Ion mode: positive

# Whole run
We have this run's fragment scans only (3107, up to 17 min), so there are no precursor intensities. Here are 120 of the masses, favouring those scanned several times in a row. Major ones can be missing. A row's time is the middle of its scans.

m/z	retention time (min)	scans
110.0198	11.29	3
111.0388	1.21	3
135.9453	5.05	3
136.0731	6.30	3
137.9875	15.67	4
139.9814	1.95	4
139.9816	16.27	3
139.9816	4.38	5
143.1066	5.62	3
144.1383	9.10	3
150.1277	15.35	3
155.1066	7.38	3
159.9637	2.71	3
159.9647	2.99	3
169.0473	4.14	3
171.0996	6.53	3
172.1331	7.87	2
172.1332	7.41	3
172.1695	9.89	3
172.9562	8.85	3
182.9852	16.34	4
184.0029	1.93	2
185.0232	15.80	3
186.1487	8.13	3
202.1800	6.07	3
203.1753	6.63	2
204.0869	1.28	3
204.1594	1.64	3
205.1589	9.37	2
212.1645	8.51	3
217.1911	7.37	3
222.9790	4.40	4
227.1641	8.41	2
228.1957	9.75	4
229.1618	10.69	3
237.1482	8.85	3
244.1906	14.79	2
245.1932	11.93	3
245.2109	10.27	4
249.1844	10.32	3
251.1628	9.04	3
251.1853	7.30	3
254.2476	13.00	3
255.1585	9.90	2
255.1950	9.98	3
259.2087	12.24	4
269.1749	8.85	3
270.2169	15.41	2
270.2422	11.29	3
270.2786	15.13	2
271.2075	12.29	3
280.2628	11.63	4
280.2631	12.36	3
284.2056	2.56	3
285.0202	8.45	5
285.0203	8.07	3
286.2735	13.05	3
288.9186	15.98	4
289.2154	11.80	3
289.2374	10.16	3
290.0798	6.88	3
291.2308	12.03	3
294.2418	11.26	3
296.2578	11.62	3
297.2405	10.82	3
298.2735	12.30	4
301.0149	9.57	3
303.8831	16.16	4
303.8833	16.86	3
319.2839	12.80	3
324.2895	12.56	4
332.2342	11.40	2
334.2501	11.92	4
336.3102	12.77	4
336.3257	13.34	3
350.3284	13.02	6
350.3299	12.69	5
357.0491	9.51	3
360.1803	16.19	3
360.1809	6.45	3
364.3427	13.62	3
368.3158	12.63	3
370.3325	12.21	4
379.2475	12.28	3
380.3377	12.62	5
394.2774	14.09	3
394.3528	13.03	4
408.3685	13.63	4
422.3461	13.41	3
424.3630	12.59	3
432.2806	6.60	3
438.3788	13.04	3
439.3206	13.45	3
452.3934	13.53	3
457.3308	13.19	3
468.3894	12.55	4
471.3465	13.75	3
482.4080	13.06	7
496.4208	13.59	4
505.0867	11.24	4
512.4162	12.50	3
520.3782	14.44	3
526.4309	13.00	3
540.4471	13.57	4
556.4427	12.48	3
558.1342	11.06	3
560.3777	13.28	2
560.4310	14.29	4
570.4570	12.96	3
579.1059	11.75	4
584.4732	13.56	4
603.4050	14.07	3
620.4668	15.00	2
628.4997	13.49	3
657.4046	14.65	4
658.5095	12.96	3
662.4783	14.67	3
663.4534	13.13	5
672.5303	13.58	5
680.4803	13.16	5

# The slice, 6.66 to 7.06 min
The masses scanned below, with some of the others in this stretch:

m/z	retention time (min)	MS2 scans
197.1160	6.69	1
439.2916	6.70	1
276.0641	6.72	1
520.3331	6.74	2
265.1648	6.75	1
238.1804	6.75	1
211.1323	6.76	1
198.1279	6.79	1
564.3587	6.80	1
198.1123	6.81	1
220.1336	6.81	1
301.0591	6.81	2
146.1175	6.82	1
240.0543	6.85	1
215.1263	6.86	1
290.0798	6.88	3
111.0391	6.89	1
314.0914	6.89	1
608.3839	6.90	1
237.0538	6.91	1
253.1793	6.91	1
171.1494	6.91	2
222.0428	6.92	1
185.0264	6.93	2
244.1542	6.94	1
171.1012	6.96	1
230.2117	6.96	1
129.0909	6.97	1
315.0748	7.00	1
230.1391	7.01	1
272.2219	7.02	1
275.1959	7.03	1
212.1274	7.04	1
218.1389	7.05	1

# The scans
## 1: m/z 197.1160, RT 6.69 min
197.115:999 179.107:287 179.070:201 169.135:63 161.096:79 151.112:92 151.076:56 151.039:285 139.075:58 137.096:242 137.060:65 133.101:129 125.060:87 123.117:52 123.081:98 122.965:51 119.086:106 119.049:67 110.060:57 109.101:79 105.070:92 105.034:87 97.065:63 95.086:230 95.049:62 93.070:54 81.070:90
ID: Mass differences fit H2O to 179.107, CH2O2 to 151.112, C2H4O2 to 137.096, CH2O2 + H2O to 133.101. Low-mass fragments fit 151.076 C9H11O2+, 137.096 C9H13O+, 133.101 C10H13+, 125.060 C7H9O2+, 123.117 C9H15+, 123.081 C8H11O+, 119.086 C9H11+, 109.101 C8H13+, 105.070 C8H9+, 97.065 C6H9O+, 95.086 C7H11+, 93.070 C7H9+, 81.070 C6H9+.

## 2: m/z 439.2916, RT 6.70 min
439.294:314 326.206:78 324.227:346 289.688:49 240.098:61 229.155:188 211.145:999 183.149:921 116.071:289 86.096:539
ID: Ion C22H39N4O5+, likely [M+H]+ of C22H38N4O5; structure open. Estimated probability 1.00. Likely class: Polypeptides.
Chance of each structure for C22H38N4O5 [M+H]+: CC(C)CC(N)C(=O)N1CCCC1C(=O)NC(CC(C)C)C(=O)N1CCCC1C(=O)O (in silico), p=0.07; CCC(C)C(N)C(=O)N1CCCC1C(=O)NC(CC(C)C)C(=O)N1CCCC1C(=O)O (in silico), p=0.04; CCC(C)C(NC(=O)C1CCCN1C(=O)C(N)CC(C)C)C(=O)N1CCCC1C(=O)O (in silico), p=0.03; something else, p=0.86
Peak assignments: 86.096 = C5H12N+; 116.071 = C5H10NO2+; 183.149 = C10H19N2O+; 211.145 = C11H19N2O2+; 229.155 = C11H21N2O3+; 240.098 = C10H14N3O4+; 324.227 = C17H30N3O3+; 326.206 = C16H28N3O4+; 439.294 = C22H39N4O5+ precursor

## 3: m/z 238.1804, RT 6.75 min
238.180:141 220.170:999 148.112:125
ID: Ion C14H24NO2+, likely [M+H]+ of C14H23NO2; structure open. Estimated probability 0.89.
Peak assignments: 148.112 = C10H14N+ (C4H10O2 lost); 220.170 = C14H22NO+ (H2O lost); 238.180 = C14H24NO2+ precursor

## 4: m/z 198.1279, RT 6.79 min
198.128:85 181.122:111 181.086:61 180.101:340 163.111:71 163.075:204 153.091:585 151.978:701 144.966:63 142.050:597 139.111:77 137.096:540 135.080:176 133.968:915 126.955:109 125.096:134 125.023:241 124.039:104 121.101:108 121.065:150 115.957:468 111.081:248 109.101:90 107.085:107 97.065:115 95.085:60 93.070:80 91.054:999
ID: Best ion formula, uncertain: C14H16N+. Much of the strong signal is not assigned to this ion.

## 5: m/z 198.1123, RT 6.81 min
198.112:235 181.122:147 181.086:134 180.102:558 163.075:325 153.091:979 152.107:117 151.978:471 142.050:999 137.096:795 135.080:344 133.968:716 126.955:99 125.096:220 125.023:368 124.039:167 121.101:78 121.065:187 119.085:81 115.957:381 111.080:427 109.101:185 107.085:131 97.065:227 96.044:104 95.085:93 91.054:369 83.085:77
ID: The ion is C10H16NO3+. Estimated probability 0.99.
Peak assignments: 83.085 = C6H11+; 91.054 = C7H7+; 95.085 = C7H11+; 96.044 = C5H6NO+; 97.065 = C6H9O+; 107.085 = C8H11+ (C2H5NO3 lost); 109.101 = C8H13+ (C2H3NO3 lost); 111.080 = C7H11O+ (C3H5NO2 lost); 119.085 = C9H11+ (CH5NO3 lost); 121.065 = C8H9O+ (C2H7NO2 lost); 121.101 = C9H13+ (CH3NO3 lost); 124.039 = C6H6NO2+ (C4H10O lost); 125.023 = C6H5O3+ (C4H11N lost); 125.096 = C8H13O+ (C2H3NO2 lost); 135.080 = C9H11O+ (CH5NO2 lost); 137.096 = C9H13O+ (CH3NO2 lost); 142.050 = C6H8NO3+ (C4H8 lost); 152.107 = C9H14NO+ (CH2O2 lost); 153.091 = C9H13O2+ (CH3NO lost); 163.075 = C10H11O2+ (H2O + NH3 lost); 180.102 = C10H14NO2+ (H2O lost); 181.086 = C10H13O3+ (NH3 lost); 198.112 = C10H16NO3+ precursor

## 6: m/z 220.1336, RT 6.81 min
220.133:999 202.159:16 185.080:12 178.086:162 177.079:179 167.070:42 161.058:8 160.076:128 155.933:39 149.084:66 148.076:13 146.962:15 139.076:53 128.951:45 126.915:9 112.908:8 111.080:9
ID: The ion is C13H18NO2+. Estimated probability 0.96.
Peak assignments: 111.080 = C7H11O+; 139.076 = C8H11O2+ (C5H7N lost); 148.076 = C9H10NO+ (C4H8O lost); 149.084 = C9H11NO+•; 160.076 = C10H10NO+ (C3H8O lost); 177.079 = C10H11NO2+•; 178.086 = C10H12NO2+ (C3H6 lost); 220.133 = C13H18NO2+ precursor

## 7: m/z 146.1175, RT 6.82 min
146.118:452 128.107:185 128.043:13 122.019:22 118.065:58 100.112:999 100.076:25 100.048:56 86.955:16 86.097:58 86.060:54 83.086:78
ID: The ion is C7H16NO2+. Estimated probability 1.00. Likely class: Carboxylic acids and derivatives.
Peak assignments: 83.086 = C6H11+ (CH5NO2 lost); 86.060 = C4H8NO+ (C3H8O lost); 86.097 = C5H12N+ (C2H4O2 lost); 100.112 = C6H14N+ (CH2O2 lost); 128.107 = C7H14NO+ (H2O lost); 146.118 = C7H16NO2+ precursor

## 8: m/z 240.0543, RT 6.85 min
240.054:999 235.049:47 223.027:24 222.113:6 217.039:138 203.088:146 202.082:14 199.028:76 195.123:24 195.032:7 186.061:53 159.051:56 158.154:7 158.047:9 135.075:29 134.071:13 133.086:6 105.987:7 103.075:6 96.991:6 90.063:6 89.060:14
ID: Mass differences fit NH3 to 223.027. Low-mass fragments fit 134.071 C7H8N3+, 89.060 C4H9O2+.

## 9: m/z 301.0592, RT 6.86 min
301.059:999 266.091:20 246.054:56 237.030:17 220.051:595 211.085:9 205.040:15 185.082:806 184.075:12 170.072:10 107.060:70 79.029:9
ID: Candidate ion formulas, none certain: C13H10ClN6O+, score 0.41. Low-mass fragments fit 107.060 C6H7N2+.

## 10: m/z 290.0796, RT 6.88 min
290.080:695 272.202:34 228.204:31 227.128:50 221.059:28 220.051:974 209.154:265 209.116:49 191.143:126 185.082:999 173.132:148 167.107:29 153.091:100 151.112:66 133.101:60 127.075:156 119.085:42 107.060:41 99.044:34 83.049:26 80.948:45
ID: Low-mass fragments fit 151.112 C10H15O+, 133.101 C10H13+.

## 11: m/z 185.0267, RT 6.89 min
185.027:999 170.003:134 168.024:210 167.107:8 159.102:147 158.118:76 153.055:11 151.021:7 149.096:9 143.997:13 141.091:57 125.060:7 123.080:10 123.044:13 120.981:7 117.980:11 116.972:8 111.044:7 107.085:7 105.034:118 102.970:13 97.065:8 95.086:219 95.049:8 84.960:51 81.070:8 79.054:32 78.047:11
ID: Low-mass fragments fit 79.054 C6H7+.

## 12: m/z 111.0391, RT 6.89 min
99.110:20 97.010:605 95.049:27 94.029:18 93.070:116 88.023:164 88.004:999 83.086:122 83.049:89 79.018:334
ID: Unassigned.

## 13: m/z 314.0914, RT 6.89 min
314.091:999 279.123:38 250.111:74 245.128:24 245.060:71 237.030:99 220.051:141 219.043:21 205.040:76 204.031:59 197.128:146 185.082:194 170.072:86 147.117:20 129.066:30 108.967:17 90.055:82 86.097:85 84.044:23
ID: Low-mass fragments fit 129.066 C5H9N2O2+, 90.055 C3H8NO2+, 86.097 C5H12N+, 84.044 C4H6NO+. Possible markers: 86.097 (leucine or isoleucine immonium).

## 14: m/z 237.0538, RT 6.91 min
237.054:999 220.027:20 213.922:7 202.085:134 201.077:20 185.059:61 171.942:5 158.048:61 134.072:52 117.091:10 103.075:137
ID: Ion C10H10ClN4O+, likely [M+H]+ of C10H9ClN4O; structure open.

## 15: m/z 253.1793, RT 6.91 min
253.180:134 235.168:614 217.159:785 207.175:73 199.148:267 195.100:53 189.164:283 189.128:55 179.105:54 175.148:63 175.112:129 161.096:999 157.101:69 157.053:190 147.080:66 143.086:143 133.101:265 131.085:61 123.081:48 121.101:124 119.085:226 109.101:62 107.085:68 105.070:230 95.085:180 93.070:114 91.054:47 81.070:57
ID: Ion C15H25O3+, likely [M+H]+ of C15H24O3; structure open. Estimated probability 0.94.
Peak assignments: 81.070 = C6H9+; 91.054 = C7H7+; 93.070 = C7H9+; 95.085 = C7H11+; 105.070 = C8H9+; 107.085 = C8H11+; 109.101 = C8H13+; 119.085 = C9H11+; 121.101 = C9H13+; 123.081 = C8H11O+; 131.085 = C10H11+; 133.101 = C10H13+; 157.101 = C12H13+; 175.112 = C12H15O+; 175.148 = C13H19+ (C2H6O3 lost); 189.128 = C13H17O+; 189.164 = C14H21+ (CH2O2 + H2O lost); 199.148 = C15H19+ (3 H2O lost); 207.175 = C14H23O+ (CH2O2 lost); 217.159 = C15H21O+ (2 H2O lost); 235.168 = C15H23O2+ (H2O lost); 253.180 = C15H25O3+ precursor

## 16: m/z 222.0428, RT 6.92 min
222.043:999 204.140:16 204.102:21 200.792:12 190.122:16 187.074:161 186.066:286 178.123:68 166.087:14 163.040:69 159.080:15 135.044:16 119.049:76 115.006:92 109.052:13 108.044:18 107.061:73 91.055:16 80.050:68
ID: Ion C10H9ClN3O+, likely [M+H]+ of C10H8ClN3O; structure open. Estimated probability 0.75.
Peak assignments: 80.050 = C5H6N+; 91.055 = C7H7+; 107.061 = C6H7N2+; 108.044 = C6H6NO+; 115.006 = C4H4ClN2+; 119.049 = C8H7O+; 186.066 = C10H8N3O+ (HCl lost); 187.074 = C10H9N3O+•; 222.043 = C10H9ClN3O+ precursor

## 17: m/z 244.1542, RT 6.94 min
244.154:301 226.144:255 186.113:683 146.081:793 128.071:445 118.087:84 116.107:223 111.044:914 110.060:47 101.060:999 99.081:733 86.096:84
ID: The ion is C12H22NO4+. Estimated probability 0.97.
Peak assignments: 86.096 = C5H12N+; 99.081 = C6H11O+; 101.060 = C5H9O2+; 110.060 = C6H8NO+; 111.044 = C6H7O2+; 116.107 = C6H14NO+; 118.087 = C5H12NO2+; 128.071 = C6H10NO2+; 146.081 = C6H12NO3+ (C6H10O lost); 186.113 = C9H16NO3+ (C3H6O lost); 226.144 = C12H20NO3+ (H2O lost); 244.154 = C12H22NO4+ precursor

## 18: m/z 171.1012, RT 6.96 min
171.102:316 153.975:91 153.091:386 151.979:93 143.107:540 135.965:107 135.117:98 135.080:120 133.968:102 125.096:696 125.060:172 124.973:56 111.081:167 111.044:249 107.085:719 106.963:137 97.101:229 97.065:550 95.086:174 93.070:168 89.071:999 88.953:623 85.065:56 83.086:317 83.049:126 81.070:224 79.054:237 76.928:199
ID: Ion C9H15O3+, likely [M+H]+ of C9H14O3; structure open. A better scan would help confirm this. Estimated probability 0.84.
Chance of each structure for C9H14O3 [M+H]+: 3-butyl-5-hydroxy-5-methylfuran-2-one, CCCCC1=CC(C)(O)OC1=O, p=0.12; 4-butyl-3-hydroxy-2-methyl-2H-furan-5-one, CCCCC1=C(O)C(C)OC1=O, p=0.04; 5-pentanoyloxolan-2-one, CCCCC(=O)C1CCC(=O)O1, p=0.04; something else, p=0.80
Peak assignments: 79.054 = C6H7+ (C3H8O3 lost); 81.070 = C6H9+ (C3H6O3 lost); 83.049 = C5H7O+ (C4H8O2 lost); 83.086 = C6H11+ (C3H4O3 lost); 85.065 = C5H9O+ (C4H6O2 lost); 93.070 = C7H9+ (C2H6O3 lost); 95.086 = C7H11+ (C2H4O3 lost); 97.065 = C6H9O+ (C3H6O2 lost); 97.101 = C7H13+ (C2H2O3 lost); 107.085 = C8H11+ (CH2O2 + H2O lost); 111.044 = C6H7O2+ (C3H8O lost); 111.081 = C7H11O+ (C2H4O2 lost); 125.060 = C7H9O2+ (C2H6O lost); 125.096 = C8H13O+ (CH2O2 lost); 135.080 = C9H11O+ (2 H2O lost); 143.107 = C8H15O2+ (CO lost); 153.091 = C9H13O2+ (H2O lost); 171.102 = C9H15O3+ precursor

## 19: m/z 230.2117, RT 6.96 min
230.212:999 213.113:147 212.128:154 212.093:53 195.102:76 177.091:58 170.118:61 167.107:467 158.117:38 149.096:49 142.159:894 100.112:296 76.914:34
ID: Best ion formula, uncertain: C13H28NO2+. Estimated probability 0.81.
Chance of each structure for C13H27NO2 [M+H]+: methyl 3-(dibutylamino)-2-methylpropanoate, CCCCN(CCCC)CC(C)C(=O)OC, p=0.16; ethyl 3-(dibutylamino)propanoate, CCCCN(CCCC)CCC(=O)OCC, p=0.04; something else, p=0.80
Peak assignments: 100.112 = C6H14N+; 142.159 = C9H20N+ (C4H8O2 lost); 158.117 = C8H16NO2+ (C5H12 lost); 230.212 = C13H28NO2+ precursor

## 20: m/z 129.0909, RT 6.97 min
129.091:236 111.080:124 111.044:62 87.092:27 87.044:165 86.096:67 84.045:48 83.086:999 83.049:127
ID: Ion C7H13O2+, likely [M+H]+ of C7H12O2; structure open. Estimated probability 0.93. Likely class: Lactones.
Peak assignments: 83.049 = C5H7O+ (C2H6O lost); 83.086 = C6H11+ (CH2O2 lost); 87.044 = C4H7O2+ (C3H6 lost); 111.080 = C7H11O+ (H2O lost); 129.091 = C7H13O2+ precursor

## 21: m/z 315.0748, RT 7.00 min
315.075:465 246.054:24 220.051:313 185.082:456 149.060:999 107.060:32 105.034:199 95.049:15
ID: Not annotated.

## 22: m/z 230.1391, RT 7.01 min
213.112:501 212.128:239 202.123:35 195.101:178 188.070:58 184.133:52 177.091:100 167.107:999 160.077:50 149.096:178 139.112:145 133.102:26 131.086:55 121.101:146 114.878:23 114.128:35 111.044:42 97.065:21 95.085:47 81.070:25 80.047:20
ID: The ion is C11H20NO4+. Estimated probability 1.00.
Peak assignments: 95.085 = C7H11+; 111.044 = C6H7O2+; 121.101 = C9H13+; 131.086 = C10H11+; 139.112 = C9H15O+ (C2H5NO3 lost); 149.096 = C10H13O+; 160.077 = C10H10NO+; 167.107 = C10H15O2+ (CH5NO2 lost); 177.091 = C11H13O2+ (2 H2O + NH3 lost); 184.133 = C10H18NO2+ (CH2O2 lost); 195.101 = C11H15O3+ (H2O + NH3 lost); 212.128 = C11H18NO3+ (H2O lost); 213.112 = C11H17O4+ (NH3 lost)

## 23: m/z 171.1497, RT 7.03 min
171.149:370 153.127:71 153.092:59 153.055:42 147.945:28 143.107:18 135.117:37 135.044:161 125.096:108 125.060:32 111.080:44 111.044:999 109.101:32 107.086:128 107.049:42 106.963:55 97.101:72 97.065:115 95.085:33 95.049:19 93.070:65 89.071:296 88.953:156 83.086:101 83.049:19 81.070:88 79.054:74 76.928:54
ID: Best ion formula, uncertain: C9H19N2O+. The call may need more than this one scan. Much of the strong signal is not assigned to this ion.

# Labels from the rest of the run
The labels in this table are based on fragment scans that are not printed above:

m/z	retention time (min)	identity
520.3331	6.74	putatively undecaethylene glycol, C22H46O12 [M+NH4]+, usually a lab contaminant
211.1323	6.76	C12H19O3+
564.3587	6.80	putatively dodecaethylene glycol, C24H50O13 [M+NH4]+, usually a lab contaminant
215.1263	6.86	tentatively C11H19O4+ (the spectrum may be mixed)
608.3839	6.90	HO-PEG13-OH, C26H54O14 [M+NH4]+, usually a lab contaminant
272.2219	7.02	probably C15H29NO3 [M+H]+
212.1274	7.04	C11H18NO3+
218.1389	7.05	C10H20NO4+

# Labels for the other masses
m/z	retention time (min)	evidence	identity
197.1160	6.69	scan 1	no label
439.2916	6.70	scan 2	probably C22H38N4O5 [M+H]+
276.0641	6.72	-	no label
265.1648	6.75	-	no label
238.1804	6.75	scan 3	probably C14H23NO2 [M+H]+
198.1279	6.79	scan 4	tentatively C14H16N+ (the spectrum may be mixed)
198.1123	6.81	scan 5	C10H16NO3+
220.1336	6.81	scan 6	C13H18NO2+
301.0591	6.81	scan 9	no label
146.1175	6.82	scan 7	C7H16NO2+
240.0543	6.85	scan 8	no label
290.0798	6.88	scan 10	no label
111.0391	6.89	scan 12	no label
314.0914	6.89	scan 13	no label
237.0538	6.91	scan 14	probably C10H9ClN4O [M+H]+
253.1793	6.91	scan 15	probably C15H24O3 [M+H]+
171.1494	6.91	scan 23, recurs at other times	tentatively C9H19N2O+ (the spectrum may be mixed) (perhaps background, or a peak's tail)
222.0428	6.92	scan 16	probably C10H8ClN3O [M+H]+
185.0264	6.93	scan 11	no label
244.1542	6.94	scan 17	C12H22NO4+
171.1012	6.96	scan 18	probably C9H14O3 [M+H]+
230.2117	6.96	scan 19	tentatively C13H28NO2+
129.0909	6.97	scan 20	probably C7H12O2 [M+H]+
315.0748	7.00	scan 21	no label
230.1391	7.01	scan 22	C11H20NO4+
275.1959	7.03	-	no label